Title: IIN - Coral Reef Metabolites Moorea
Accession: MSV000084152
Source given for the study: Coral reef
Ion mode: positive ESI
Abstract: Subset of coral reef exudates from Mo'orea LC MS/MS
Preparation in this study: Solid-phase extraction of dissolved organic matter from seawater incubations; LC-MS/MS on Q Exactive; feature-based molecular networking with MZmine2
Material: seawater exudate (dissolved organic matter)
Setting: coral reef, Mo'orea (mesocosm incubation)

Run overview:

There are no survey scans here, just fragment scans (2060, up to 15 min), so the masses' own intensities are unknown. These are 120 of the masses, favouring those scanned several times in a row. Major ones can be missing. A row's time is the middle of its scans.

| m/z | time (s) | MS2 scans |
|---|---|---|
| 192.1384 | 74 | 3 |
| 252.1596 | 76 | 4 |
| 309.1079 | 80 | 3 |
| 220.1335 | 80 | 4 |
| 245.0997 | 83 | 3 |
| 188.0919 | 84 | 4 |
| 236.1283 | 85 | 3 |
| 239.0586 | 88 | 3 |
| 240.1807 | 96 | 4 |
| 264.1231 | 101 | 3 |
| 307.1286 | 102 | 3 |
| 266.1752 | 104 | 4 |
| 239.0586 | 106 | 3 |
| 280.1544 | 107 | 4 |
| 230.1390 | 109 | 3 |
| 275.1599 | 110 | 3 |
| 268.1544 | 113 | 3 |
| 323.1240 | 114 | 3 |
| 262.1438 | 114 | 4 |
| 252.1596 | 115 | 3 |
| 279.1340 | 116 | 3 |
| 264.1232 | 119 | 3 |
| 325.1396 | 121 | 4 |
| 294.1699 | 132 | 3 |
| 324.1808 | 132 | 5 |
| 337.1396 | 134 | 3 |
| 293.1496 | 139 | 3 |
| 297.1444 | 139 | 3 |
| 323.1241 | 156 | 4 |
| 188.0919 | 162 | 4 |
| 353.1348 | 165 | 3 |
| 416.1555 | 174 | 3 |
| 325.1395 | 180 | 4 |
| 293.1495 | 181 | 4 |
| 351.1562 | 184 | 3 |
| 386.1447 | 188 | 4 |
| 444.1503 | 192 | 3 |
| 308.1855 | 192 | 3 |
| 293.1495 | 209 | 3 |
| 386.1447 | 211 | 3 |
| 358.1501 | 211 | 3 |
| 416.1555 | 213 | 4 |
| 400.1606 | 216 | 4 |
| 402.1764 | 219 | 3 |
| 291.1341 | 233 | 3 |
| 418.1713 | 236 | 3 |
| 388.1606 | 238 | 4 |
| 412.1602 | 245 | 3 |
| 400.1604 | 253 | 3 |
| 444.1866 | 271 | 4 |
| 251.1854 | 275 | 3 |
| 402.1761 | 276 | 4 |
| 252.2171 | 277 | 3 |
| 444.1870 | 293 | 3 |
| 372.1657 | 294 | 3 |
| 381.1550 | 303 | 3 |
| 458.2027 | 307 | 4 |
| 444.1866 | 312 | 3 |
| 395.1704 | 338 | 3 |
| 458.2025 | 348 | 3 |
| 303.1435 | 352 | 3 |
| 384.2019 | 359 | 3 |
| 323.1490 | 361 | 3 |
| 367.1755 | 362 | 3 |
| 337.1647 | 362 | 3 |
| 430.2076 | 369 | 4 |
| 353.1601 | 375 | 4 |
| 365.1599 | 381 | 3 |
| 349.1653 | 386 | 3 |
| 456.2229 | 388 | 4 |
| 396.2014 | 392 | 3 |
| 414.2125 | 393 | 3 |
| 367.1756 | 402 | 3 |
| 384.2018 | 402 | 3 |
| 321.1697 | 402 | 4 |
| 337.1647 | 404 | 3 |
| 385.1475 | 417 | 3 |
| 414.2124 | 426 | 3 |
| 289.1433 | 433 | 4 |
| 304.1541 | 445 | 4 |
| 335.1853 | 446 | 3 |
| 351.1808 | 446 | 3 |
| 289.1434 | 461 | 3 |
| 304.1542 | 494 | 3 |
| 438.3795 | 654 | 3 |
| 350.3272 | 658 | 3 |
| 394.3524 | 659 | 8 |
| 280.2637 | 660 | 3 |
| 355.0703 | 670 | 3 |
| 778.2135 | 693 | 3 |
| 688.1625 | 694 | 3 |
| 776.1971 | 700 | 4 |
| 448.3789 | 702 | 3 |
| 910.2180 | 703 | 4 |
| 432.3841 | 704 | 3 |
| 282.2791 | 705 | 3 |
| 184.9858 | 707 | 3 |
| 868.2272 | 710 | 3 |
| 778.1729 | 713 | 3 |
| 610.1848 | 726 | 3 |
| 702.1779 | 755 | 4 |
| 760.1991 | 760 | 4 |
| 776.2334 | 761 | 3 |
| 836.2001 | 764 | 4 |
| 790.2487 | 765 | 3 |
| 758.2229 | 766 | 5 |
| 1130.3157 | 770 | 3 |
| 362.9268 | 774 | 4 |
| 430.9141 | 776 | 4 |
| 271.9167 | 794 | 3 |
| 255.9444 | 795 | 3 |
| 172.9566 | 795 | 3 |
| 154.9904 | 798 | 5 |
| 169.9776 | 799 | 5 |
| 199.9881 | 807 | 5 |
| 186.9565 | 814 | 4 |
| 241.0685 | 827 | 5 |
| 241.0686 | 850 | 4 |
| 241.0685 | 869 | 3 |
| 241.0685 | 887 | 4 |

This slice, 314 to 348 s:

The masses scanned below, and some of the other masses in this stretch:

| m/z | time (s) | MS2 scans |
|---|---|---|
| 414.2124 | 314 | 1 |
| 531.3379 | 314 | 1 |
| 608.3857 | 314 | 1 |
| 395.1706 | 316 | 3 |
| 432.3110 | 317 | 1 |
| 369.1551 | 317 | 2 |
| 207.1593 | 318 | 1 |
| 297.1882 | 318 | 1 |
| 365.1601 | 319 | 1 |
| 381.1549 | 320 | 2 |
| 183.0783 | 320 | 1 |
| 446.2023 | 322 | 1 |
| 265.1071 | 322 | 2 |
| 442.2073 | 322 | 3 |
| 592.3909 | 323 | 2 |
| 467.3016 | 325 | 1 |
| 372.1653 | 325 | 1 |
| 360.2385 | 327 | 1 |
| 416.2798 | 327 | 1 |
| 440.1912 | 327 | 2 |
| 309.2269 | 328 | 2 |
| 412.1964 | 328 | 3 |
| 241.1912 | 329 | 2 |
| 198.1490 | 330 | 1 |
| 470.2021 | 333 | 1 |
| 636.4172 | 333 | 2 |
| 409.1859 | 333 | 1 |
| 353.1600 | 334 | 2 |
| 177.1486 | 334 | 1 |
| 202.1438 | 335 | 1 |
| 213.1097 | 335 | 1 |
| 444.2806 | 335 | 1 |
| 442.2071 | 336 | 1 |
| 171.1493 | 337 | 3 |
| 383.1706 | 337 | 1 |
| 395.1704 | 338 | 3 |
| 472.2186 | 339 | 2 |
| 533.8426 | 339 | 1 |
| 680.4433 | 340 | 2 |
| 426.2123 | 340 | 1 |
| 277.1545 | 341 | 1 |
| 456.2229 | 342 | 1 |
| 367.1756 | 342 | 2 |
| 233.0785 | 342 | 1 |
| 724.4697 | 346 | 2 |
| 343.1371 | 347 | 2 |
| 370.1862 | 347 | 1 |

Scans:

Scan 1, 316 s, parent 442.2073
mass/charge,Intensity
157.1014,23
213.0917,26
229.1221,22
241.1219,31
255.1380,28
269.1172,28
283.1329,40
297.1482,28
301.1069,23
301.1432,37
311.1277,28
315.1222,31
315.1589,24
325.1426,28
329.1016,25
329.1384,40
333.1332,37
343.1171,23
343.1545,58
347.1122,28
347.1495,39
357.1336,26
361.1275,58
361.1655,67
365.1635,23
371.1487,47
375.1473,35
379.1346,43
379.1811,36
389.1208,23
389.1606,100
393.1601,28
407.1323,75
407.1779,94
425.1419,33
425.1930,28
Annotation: Low-mass fragments fit 157.1014 C12H13+.

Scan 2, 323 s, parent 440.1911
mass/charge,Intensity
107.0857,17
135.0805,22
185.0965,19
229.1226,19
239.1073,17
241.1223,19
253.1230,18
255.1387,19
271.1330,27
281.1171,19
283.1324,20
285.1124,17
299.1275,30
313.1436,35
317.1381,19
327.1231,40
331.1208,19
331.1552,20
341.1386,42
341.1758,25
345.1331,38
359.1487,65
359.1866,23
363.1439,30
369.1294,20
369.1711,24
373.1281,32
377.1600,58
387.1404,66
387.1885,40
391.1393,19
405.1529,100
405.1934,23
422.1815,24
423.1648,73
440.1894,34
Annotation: Ion formula C21H30NO9+; adduct and structure open.
Assigned peaks:
m/z 107.0857 C8H11+
m/z 135.0805 C9H11O+
m/z 185.0965 C13H13O+
m/z 229.1226 C15H17O2+
m/z 239.1073 C16H15O2+
m/z 241.1223 C16H17O2+
m/z 255.1387 C17H19O2+
m/z 271.1330 C17H19O3+
m/z 281.1171 C18H17O3+
m/z 283.1324 C18H19O3+
m/z 299.1275 C18H19O4+
m/z 313.1436 C19H21O4+
m/z 317.1381 C18H21O5+
m/z 327.1231 C19H19O5+
m/z 331.1552 C19H23O5+
m/z 341.1386 C20H21O5+
m/z 345.1331 C19H21O6+
m/z 359.1487 C20H23O6+
m/z 363.1439 C19H23O7+ (loss of C2H7NO2)
m/z 373.1281 C20H21O7+
m/z 377.1600 C20H25O7+ (loss of CH5NO2)
m/z 387.1885 C18H29NO8+•
m/z 391.1393 C20H23O8+
m/z 422.1815 C21H28NO8+ (loss of H2O)
m/z 423.1648 C21H27O9+ (loss of NH3)
m/z 440.1894 precursor

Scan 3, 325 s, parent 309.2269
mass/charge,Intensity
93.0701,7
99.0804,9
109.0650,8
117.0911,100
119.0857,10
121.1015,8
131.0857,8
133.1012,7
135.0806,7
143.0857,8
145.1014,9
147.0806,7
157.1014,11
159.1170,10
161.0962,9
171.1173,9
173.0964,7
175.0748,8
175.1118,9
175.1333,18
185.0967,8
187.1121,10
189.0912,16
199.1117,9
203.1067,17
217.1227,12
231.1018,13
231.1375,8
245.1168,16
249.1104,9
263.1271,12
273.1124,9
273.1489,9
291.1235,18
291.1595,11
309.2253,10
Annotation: [M+H]+ of C15H32O6; a weak lead is PPG (5), CC(O)COC(C)COC(C)COC(C)COC(C)CO or something close to it.
Assigned peaks:
m/z 93.0701 C7H9+
m/z 99.0804 C6H11O+
m/z 109.0650 C7H9O+
m/z 117.0911 C6H13O2+
m/z 119.0857 C9H11+
m/z 121.1015 C9H13+
m/z 131.0857 C10H11+
m/z 133.1012 C10H13+
m/z 135.0806 C9H11O+
m/z 143.0857 C11H11+
m/z 145.1014 C11H13+
m/z 147.0806 C10H11O+
m/z 157.1014 C12H13+
m/z 159.1170 C12H15+
m/z 161.0962 C11H13O+
m/z 175.1333 C9H19O3+
m/z 309.2253 precursor

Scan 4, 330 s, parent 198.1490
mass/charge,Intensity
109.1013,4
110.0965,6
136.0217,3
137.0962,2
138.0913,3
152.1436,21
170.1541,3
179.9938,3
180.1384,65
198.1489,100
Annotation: Ion formula C11H20NO2+; adduct and structure open.
Assigned peaks:
m/z 109.1013 C8H13+ (loss of C3H7NO2)
m/z 110.0965 C7H12N+ (loss of C4H8O2)
m/z 138.0913 C8H12NO+ (loss of C3H8O)
m/z 152.1436 C10H18N+ (loss of CH2O2)
m/z 180.1384 C11H18NO+ (loss of H2O)
m/z 198.1489 precursor

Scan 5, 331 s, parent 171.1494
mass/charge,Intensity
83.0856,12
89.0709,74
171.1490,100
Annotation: C9H19N2O+; most likely C9H18N2O as [M+H]+. No structure assigned.
Ranked candidates for C9H18N2O [M+H]+:
2-amino-N-cyclohexylpropanamide, CC(N)C(=O)NC1CCCCC1 0.08
2-(methylamino)-N-(1-methylcyclopentyl)acetamide, CNCC(=O)NC1(C)CCCC1 0.04
1-Cyclohexyl-3-ethylurea, CCNC(=O)NC1CCCCC1 0.04
other 0.84
Assigned peaks:
m/z 83.0856 C6H11+ (loss of C3H8N2O)
m/z 89.0709 C3H9N2O+ (loss of C6H10)
m/z 171.1490 precursor

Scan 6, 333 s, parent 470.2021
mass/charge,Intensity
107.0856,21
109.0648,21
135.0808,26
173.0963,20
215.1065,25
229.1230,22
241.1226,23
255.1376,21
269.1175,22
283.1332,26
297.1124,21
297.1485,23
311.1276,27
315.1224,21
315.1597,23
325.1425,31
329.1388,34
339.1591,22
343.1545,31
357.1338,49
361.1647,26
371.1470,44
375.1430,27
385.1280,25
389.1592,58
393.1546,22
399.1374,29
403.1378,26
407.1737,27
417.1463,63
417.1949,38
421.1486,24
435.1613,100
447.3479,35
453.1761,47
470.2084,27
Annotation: C22H32NO10+; most likely C22H28O10 as [M+NH4]+. No structure assigned.
Assigned peaks:
m/z 107.0856 C8H11+
m/z 109.0648 C7H9O+
m/z 135.0808 C9H11O+
m/z 173.0963 C12H13O+
m/z 215.1065 C14H15O2+
m/z 229.1230 C15H17O2+
m/z 241.1226 C16H17O2+
m/z 255.1376 C17H19O2+
m/z 297.1485 C19H21O3+
m/z 311.1276 C19H19O4+
m/z 315.1597 C19H23O4+
m/z 329.1388 C19H21O5+
m/z 339.1591 C21H23O4+
m/z 343.1545 C20H23O5+
m/z 357.1338 C20H21O6+
m/z 361.1647 C20H25O6+
m/z 375.1430 C20H23O7+
m/z 385.1280 C21H21O7+
m/z 389.1592 C21H25O7+
m/z 393.1546 C20H25O8+ (loss of C2H7NO2)
m/z 403.1378 C21H23O8+
m/z 421.1486 C21H25O9+
m/z 453.1761 C22H29O10+ (loss of NH3)

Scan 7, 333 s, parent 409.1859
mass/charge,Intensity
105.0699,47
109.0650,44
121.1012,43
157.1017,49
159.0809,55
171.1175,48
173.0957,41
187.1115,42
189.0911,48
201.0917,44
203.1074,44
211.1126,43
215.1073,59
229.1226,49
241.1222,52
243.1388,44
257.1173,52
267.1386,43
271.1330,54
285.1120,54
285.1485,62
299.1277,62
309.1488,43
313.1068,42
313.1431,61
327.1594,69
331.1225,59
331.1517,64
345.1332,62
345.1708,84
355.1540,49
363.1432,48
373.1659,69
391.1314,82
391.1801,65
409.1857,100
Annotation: C21H29O8+; most likely C21H28O8 as [M+H]+. No structure assigned. Class: Prenol lipids.
Assigned peaks:
m/z 105.0699 C8H9+
m/z 109.0650 C7H9O+
m/z 121.1012 C9H13+
m/z 157.1017 C12H13+
m/z 159.0809 C11H11O+
m/z 171.1175 C13H15+
m/z 173.0957 C12H13O+
m/z 187.1115 C13H15O+
m/z 189.0911 C12H13O2+
m/z 201.0917 C13H13O2+
m/z 203.1074 C13H15O2+
m/z 211.1126 C15H15O+
m/z 215.1073 C14H15O2+
m/z 229.1226 C15H17O2+
m/z 241.1222 C16H17O2+
m/z 243.1388 C16H19O2+
m/z 257.1173 C16H17O3+
m/z 267.1386 C18H19O2+
m/z 271.1330 C17H19O3+
m/z 285.1485 C18H21O3+
m/z 299.1277 C18H19O4+
m/z 309.1488 C20H21O3+
m/z 313.1068 C18H17O5+
m/z 313.1431 C19H21O4+
m/z 327.1594 C20H23O4+
m/z 345.1332 C19H21O6+
m/z 345.1708 C20H25O5+ (loss of CH2O2 + H2O)
m/z 355.1540 C21H23O5+ (loss of 3 H2O)
m/z 363.1432 C19H23O7+ (loss of C2H6O)
m/z 373.1659 C21H25O6+ (loss of 2 H2O)
m/z 409.1857 precursor

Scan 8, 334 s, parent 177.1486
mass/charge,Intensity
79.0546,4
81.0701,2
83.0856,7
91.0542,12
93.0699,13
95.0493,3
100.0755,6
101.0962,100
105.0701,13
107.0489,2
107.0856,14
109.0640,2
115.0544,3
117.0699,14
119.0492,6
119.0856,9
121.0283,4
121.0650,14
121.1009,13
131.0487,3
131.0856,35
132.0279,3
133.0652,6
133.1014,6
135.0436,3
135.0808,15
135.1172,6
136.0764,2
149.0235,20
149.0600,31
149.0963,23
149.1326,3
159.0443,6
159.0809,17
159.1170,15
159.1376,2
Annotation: C9H21O3+; most likely C9H20O3 as [M+H]+. No structure assigned.

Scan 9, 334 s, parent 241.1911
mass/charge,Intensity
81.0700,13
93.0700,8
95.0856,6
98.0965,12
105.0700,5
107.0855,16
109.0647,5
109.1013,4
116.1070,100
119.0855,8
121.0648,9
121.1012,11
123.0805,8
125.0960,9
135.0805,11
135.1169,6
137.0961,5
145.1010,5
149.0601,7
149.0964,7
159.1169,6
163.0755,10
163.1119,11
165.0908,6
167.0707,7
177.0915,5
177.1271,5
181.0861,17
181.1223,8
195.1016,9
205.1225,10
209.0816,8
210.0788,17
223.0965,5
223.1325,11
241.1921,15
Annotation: C13H25N2O2+; most likely C13H24N2O2 as [M+H]+. No structure assigned.
Assigned peaks:
m/z 81.0700 C6H9+
m/z 93.0700 C7H9+
m/z 95.0856 C7H11+
m/z 98.0965 C6H12N+
m/z 105.0700 C8H9+
m/z 107.0855 C8H11+
m/z 109.0647 C7H9O+
m/z 109.1013 C8H13+
m/z 116.1070 C6H14NO+
m/z 119.0855 C9H11+
m/z 121.0648 C8H9O+
m/z 121.1012 C9H13+
m/z 123.0805 C8H11O+
m/z 125.0960 C8H13O+
m/z 135.1169 C10H15+
m/z 137.0961 C9H13O+
m/z 145.1010 C11H13+
m/z 149.0964 C10H13O+
m/z 159.1169 C12H15+
m/z 163.1119 C11H15O+
m/z 177.1271 C12H17O+
m/z 181.1223 C11H17O2+ (loss of C2H8N2)
m/z 241.1921 precursor

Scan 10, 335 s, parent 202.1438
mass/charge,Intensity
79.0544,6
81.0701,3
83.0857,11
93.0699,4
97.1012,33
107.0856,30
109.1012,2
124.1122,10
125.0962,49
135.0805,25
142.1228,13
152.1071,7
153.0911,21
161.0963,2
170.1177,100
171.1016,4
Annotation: Ion formula C10H20NO3+; adduct and structure open. Class: Fatty Acyls.
Assigned peaks:
m/z 79.0544 C6H7+
m/z 83.0857 C6H11+
m/z 93.0699 C7H9+
m/z 97.1012 C7H13+
m/z 107.0856 C8H11+
m/z 124.1122 C8H14N+ (loss of C2H6O3)
m/z 125.0962 C8H13O+ (loss of C2H7NO2)
m/z 135.0805 C9H11O+
m/z 142.1228 C8H16NO+ (loss of C2H4O2)
m/z 152.1071 C9H14NO+
m/z 153.0911 C9H13O2+
m/z 170.1177 C9H16NO2+ (loss of CH4O)
m/z 171.1016 C9H15O3+ (loss of CH5N)

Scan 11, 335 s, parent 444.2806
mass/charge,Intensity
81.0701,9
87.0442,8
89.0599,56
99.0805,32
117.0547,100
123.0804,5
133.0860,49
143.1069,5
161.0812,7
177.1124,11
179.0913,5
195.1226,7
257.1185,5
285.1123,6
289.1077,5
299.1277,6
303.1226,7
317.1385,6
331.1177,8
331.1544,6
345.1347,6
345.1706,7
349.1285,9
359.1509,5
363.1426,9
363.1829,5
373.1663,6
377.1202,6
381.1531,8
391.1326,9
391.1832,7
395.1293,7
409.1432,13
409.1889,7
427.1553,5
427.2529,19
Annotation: C19H42NO10+; most likely C19H38O10 as [M+NH4]+. No structure assigned.
Assigned peaks:
m/z 81.0701 C6H9+
m/z 87.0442 C4H7O2+
m/z 89.0599 C4H9O2+
m/z 99.0805 C6H11O+
m/z 117.0547 C5H9O3+
m/z 123.0804 C8H11O+
m/z 133.0860 C6H13O3+
m/z 143.1069 C8H15O2+
m/z 161.0812 C7H13O4+
m/z 177.1124 C8H17O4+
m/z 179.0913 C7H15O5+
m/z 195.1226 C8H19O5+
m/z 427.2529 C19H39O10+ (loss of NH3)

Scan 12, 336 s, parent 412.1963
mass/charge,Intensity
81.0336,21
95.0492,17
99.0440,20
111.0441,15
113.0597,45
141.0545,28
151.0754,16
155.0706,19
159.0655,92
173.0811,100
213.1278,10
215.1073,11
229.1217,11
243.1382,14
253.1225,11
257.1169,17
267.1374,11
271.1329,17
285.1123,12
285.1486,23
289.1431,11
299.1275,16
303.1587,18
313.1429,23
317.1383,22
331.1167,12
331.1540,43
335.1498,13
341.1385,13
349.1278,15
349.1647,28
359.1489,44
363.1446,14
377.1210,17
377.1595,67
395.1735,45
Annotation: C20H30NO8+; most likely C20H26O8 as [M+NH4]+. No structure assigned.
Assigned peaks:
m/z 81.0336 C5H5O+
m/z 95.0492 C6H7O+
m/z 99.0440 C5H7O2+
m/z 111.0441 C6H7O2+
m/z 113.0597 C6H9O2+
m/z 141.0545 C7H9O3+
m/z 151.0754 C9H11O2+
m/z 155.0706 C8H11O3+
m/z 159.0655 C7H11O4+
m/z 173.0811 C8H13O4+
m/z 213.1278 C15H17O+
m/z 215.1073 C14H15O2+
m/z 229.1217 C15H17O2+
m/z 243.1382 C16H19O2+
m/z 253.1225 C17H17O2+
m/z 267.1374 C18H19O2+
m/z 271.1329 C17H19O3+
m/z 285.1123 C17H17O4+
m/z 285.1486 C18H21O3+
m/z 289.1431 C17H21O4+
m/z 299.1275 C18H19O4+
m/z 303.1587 C18H23O4+
m/z 313.1429 C19H21O4+
m/z 317.1383 C18H21O5+
m/z 331.1167 C18H19O6+
m/z 331.1540 C19H23O5+
m/z 335.1498 C18H23O6+ (loss of C2H7NO2)
m/z 341.1385 C20H21O5+
m/z 349.1278 C18H21O7+
m/z 349.1647 C19H25O6+ (loss of CH5NO2)
m/z 359.1489 C20H23O6+ (loss of 2 H2O + NH3)
m/z 363.1446 C19H23O7+
m/z 377.1595 C20H25O7+ (loss of H2O + NH3)

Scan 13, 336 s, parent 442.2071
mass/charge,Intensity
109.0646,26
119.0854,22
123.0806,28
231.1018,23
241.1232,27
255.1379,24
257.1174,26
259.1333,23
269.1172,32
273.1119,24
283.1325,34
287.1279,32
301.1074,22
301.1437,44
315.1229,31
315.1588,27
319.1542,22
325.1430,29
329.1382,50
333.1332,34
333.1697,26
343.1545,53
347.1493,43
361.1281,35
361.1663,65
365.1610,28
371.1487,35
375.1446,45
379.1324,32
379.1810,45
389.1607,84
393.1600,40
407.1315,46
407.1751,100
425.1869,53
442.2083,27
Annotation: C21H32NO9+; most likely C21H28O9 as [M+NH4]+. No structure assigned.
Assigned peaks:
m/z 109.0646 C7H9O+
m/z 119.0854 C9H11+
m/z 123.0806 C8H11O+
m/z 231.1018 C14H15O3+
m/z 241.1232 C16H17O2+
m/z 259.1333 C16H19O3+
m/z 283.1325 C18H19O3+
m/z 301.1437 C18H21O4+
m/z 315.1229 C18H19O5+
m/z 315.1588 C19H23O4+
m/z 319.1542 C18H23O5+
m/z 325.1430 C20H21O4+
m/z 329.1382 C19H21O5+
m/z 333.1332 C18H21O6+
m/z 333.1697 C19H25O5+
m/z 343.1545 C20H23O5+
m/z 347.1493 C19H23O6+
m/z 361.1281 C19H21O7+
m/z 365.1610 C19H25O7+ (loss of C2H7NO2)
m/z 371.1487 C21H23O6+
m/z 375.1446 C20H23O7+
m/z 389.1607 C21H25O7+ (loss of 2 H2O + NH3)
m/z 442.2083 precursor

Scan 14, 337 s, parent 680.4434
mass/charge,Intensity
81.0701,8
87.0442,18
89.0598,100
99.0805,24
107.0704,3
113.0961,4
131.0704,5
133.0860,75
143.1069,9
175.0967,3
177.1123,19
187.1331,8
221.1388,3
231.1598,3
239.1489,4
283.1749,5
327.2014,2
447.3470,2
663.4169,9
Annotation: [M+NH4]+ of C30H62O15; a weak lead is OCCOCCOCCOCCOCCOCCOCCCCOCCOCCOCCOCCOCCOCCOCCO or something close to it. Class: Organooxygen compounds.
Assigned peaks:
m/z 81.0701 C6H9+
m/z 87.0442 C4H7O2+
m/z 89.0598 C4H9O2+
m/z 99.0805 C6H11O+
m/z 131.0704 C6H11O3+
m/z 133.0860 C6H13O3+
m/z 143.1069 C8H15O2+
m/z 177.1123 C8H17O4+
m/z 187.1331 C10H19O3+
m/z 283.1749 C12H27O7+
m/z 663.4169 C30H63O15+ (loss of NH3)

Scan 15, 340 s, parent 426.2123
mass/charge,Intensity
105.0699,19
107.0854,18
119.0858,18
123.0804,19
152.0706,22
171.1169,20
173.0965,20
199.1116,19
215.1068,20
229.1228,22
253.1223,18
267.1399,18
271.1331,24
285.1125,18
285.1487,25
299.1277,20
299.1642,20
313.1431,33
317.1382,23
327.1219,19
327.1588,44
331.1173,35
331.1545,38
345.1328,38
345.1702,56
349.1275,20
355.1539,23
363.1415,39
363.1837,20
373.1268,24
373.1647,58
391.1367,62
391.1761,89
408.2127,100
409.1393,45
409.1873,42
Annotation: Ion formula C21H32NO8+; adduct and structure open.
Assigned peaks:
m/z 105.0699 C8H9+
m/z 107.0854 C8H11+
m/z 119.0858 C9H11+
m/z 123.0804 C8H11O+
m/z 152.0706 C8H10NO2+
m/z 171.1169 C13H15+
m/z 173.0965 C12H13O+
m/z 199.1116 C14H15O+
m/z 215.1068 C14H15O2+
m/z 229.1228 C15H17O2+
m/z 285.1487 C18H21O3+
m/z 299.1277 C18H19O4+
m/z 299.1642 C19H23O3+
m/z 313.1431 C19H21O4+
m/z 317.1382 C18H21O5+
m/z 327.1219 C19H19O5+
m/z 327.1588 C20H23O4+
m/z 331.1173 C18H19O6+
m/z 331.1545 C19H23O5+
m/z 345.1328 C19H21O6+
m/z 345.1702 C20H25O5+
m/z 349.1275 C18H21O7+
m/z 355.1539 C21H23O5+
m/z 373.1647 C21H25O6+ (loss of 2 H2O + NH3)
m/z 391.1761 C21H27O7+ (loss of H2O + NH3)
m/z 409.1873 C21H29O8+ (loss of NH3)

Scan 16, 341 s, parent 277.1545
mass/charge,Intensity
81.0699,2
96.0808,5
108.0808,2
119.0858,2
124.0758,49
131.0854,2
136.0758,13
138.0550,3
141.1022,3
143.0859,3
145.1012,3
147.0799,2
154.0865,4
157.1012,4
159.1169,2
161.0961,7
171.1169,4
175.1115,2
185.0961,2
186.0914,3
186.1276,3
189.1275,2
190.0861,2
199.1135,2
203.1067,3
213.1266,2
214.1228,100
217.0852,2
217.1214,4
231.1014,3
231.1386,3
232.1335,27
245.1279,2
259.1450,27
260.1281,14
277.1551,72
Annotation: Ion formula C15H21N2O3+; adduct and structure open.
Assigned peaks:
m/z 96.0808 C6H10N+
m/z 124.0758 C7H10NO+
m/z 136.0758 C8H10NO+
m/z 161.0961 C11H13O+
m/z 214.1228 C14H16NO+ (loss of CH5NO2)
m/z 232.1335 C14H18NO2+ (loss of CH3NO)
m/z 259.1450 C15H19N2O2+ (loss of H2O)
m/z 260.1281 C15H18NO3+ (loss of NH3)
m/z 277.1551 precursor

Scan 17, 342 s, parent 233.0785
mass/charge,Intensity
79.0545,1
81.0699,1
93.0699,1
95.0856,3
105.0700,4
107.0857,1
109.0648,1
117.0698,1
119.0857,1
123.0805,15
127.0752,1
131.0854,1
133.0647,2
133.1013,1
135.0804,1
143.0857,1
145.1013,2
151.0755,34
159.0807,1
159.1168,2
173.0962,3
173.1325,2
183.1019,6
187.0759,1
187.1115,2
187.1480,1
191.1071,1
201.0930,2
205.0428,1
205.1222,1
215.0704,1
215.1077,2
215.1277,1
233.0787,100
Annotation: Ion formula probably C11H14NaO4+.
Assigned peaks:
m/z 95.0856 C7H11+
m/z 105.0700 C8H9+
m/z 123.0805 C8H11O+
m/z 131.0854 C10H11+
m/z 133.0647 C9H9O+
m/z 151.0755 C9H11O2+ (loss of C2H3NaO2)
m/z 233.0787 precursor

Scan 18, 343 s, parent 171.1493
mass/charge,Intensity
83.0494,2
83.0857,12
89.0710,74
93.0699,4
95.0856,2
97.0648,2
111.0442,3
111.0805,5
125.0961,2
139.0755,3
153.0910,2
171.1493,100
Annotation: C9H19N2O+; most likely C9H18N2O as [M+H]+. No structure assigned.
Ranked candidates for C9H18N2O [M+H]+:
3-Cyclohexyl-1,1-dimethylurea, CN(C)C(=O)NC1CCCCC1 0.18
1-Cyclohexyl-3-ethylurea, CCNC(=O)NC1CCCCC1 0.05
other 0.77
Assigned peaks:
m/z 83.0857 C6H11+ (loss of C3H8N2O)
m/z 89.0710 C3H9N2O+ (loss of C6H10)
m/z 93.0699 C7H9+
m/z 111.0805 C7H11O+ (loss of C2H8N2)
m/z 171.1493 precursor

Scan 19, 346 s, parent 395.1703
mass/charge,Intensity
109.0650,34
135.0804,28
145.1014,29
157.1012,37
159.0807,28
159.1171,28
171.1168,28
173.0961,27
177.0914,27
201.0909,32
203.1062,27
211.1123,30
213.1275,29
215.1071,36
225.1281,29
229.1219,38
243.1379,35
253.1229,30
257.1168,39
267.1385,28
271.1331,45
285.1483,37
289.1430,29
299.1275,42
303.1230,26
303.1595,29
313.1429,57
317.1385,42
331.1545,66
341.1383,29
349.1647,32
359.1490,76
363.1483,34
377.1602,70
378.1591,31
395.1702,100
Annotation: Ion formula C20H27O8+; adduct and structure open. Class: Prenol lipids.
Assigned peaks:
m/z 109.0650 C7H9O+
m/z 135.0804 C9H11O+
m/z 145.1014 C11H13+
m/z 157.1012 C12H13+
m/z 159.0807 C11H11O+
m/z 159.1171 C12H15+
m/z 171.1168 C13H15+
m/z 173.0961 C12H13O+
m/z 177.0914 C11H13O2+
m/z 201.0909 C13H13O2+
m/z 203.1062 C13H15O2+
m/z 211.1123 C15H15O+
m/z 213.1275 C15H17O+
m/z 215.1071 C14H15O2+
m/z 225.1281 C16H17O+
m/z 229.1219 C15H17O2+
m/z 243.1379 C16H19O2+
m/z 253.1229 C17H17O2+
m/z 257.1168 C16H17O3+
m/z 267.1385 C18H19O2+
m/z 271.1331 C17H19O3+
m/z 285.1483 C18H21O3+
m/z 289.1430 C17H21O4+
m/z 299.1275 C18H19O4+
m/z 303.1230 C17H19O5+ (loss of C3H8O3)
m/z 303.1595 C18H23O4+ (loss of C2H4O4)
m/z 313.1429 C19H21O4+
m/z 317.1385 C18H21O5+ (loss of C2H6O3)
m/z 331.1545 C19H23O5+ (loss of CH2O2 + H2O)
m/z 341.1383 C20H21O5+ (loss of 3 H2O)
m/z 349.1647 C19H25O6+ (loss of CH2O2)
m/z 359.1490 C20H23O6+ (loss of 2 H2O)
m/z 377.1602 C20H25O7+ (loss of H2O)
m/z 395.1702 precursor

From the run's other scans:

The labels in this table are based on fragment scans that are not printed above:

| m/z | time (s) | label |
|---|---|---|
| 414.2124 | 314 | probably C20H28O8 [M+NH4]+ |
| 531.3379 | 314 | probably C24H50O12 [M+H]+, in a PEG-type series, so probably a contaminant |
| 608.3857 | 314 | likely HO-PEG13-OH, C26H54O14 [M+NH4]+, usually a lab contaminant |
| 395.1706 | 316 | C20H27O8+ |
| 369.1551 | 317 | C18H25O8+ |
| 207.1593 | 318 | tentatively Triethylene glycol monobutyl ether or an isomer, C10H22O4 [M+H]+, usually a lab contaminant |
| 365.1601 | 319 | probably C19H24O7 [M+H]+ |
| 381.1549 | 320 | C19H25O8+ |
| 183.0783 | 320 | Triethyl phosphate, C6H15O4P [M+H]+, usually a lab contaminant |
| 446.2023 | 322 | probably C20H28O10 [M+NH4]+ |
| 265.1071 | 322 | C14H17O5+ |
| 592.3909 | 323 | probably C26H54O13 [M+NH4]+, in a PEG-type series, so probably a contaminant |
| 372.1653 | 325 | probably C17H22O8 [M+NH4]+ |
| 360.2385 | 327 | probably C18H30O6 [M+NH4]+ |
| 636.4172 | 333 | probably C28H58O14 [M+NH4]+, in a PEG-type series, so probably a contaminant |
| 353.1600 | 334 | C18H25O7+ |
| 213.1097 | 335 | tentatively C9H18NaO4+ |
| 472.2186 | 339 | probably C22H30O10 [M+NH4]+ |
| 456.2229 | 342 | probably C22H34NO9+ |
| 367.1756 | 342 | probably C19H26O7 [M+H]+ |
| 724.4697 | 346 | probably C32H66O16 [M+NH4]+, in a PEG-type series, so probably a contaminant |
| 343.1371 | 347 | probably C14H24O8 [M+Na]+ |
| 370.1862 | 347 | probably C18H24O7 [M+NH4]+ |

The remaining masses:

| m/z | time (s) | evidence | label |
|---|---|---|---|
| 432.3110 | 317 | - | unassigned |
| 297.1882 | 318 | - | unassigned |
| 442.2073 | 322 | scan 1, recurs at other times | unassigned (perhaps background, or a peak's tail) |
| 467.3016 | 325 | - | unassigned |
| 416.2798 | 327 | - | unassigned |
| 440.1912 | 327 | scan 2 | C21H30NO9+ |
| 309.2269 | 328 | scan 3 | tentatively PPG (5) or an isomer, C15H32O6 [M+H]+, usually a lab contaminant |
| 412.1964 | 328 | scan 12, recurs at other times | probably C20H26O8 [M+NH4]+ (perhaps background, or a peak's tail) |
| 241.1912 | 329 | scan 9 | probably C13H24N2O2 [M+H]+ |
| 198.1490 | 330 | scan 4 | C11H20NO2+ |
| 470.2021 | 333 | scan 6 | probably C22H28O10 [M+NH4]+ |
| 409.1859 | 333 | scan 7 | probably C21H28O8 [M+H]+ |
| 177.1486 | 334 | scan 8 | probably C9H20O3 [M+H]+ |
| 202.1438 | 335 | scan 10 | C10H20NO3+ |
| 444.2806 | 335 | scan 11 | probably C19H38O10 [M+NH4]+, in a PEG-type series, so probably a contaminant |
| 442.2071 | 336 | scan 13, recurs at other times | probably C21H28O9 [M+NH4]+ (perhaps background, or a peak's tail) |
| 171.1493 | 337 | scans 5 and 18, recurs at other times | probably C9H18N2O [M+H]+ (perhaps background, or a peak's tail) |
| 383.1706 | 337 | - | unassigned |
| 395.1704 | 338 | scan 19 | C20H27O8+ |
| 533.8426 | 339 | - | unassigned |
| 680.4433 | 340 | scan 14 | tentatively OCCOCCOCCOCCOCCOCCOCCCCOCCOCCOCCOCCOCCOCCOCCO or an isomer, C30H62O15 [M+NH4]+, usually a lab contaminant |
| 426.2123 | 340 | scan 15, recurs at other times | C21H32NO8+ (perhaps background, or a peak's tail) |
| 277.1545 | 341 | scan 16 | C15H21N2O3+ |
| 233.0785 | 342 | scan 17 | tentatively C11H14NaO4+ |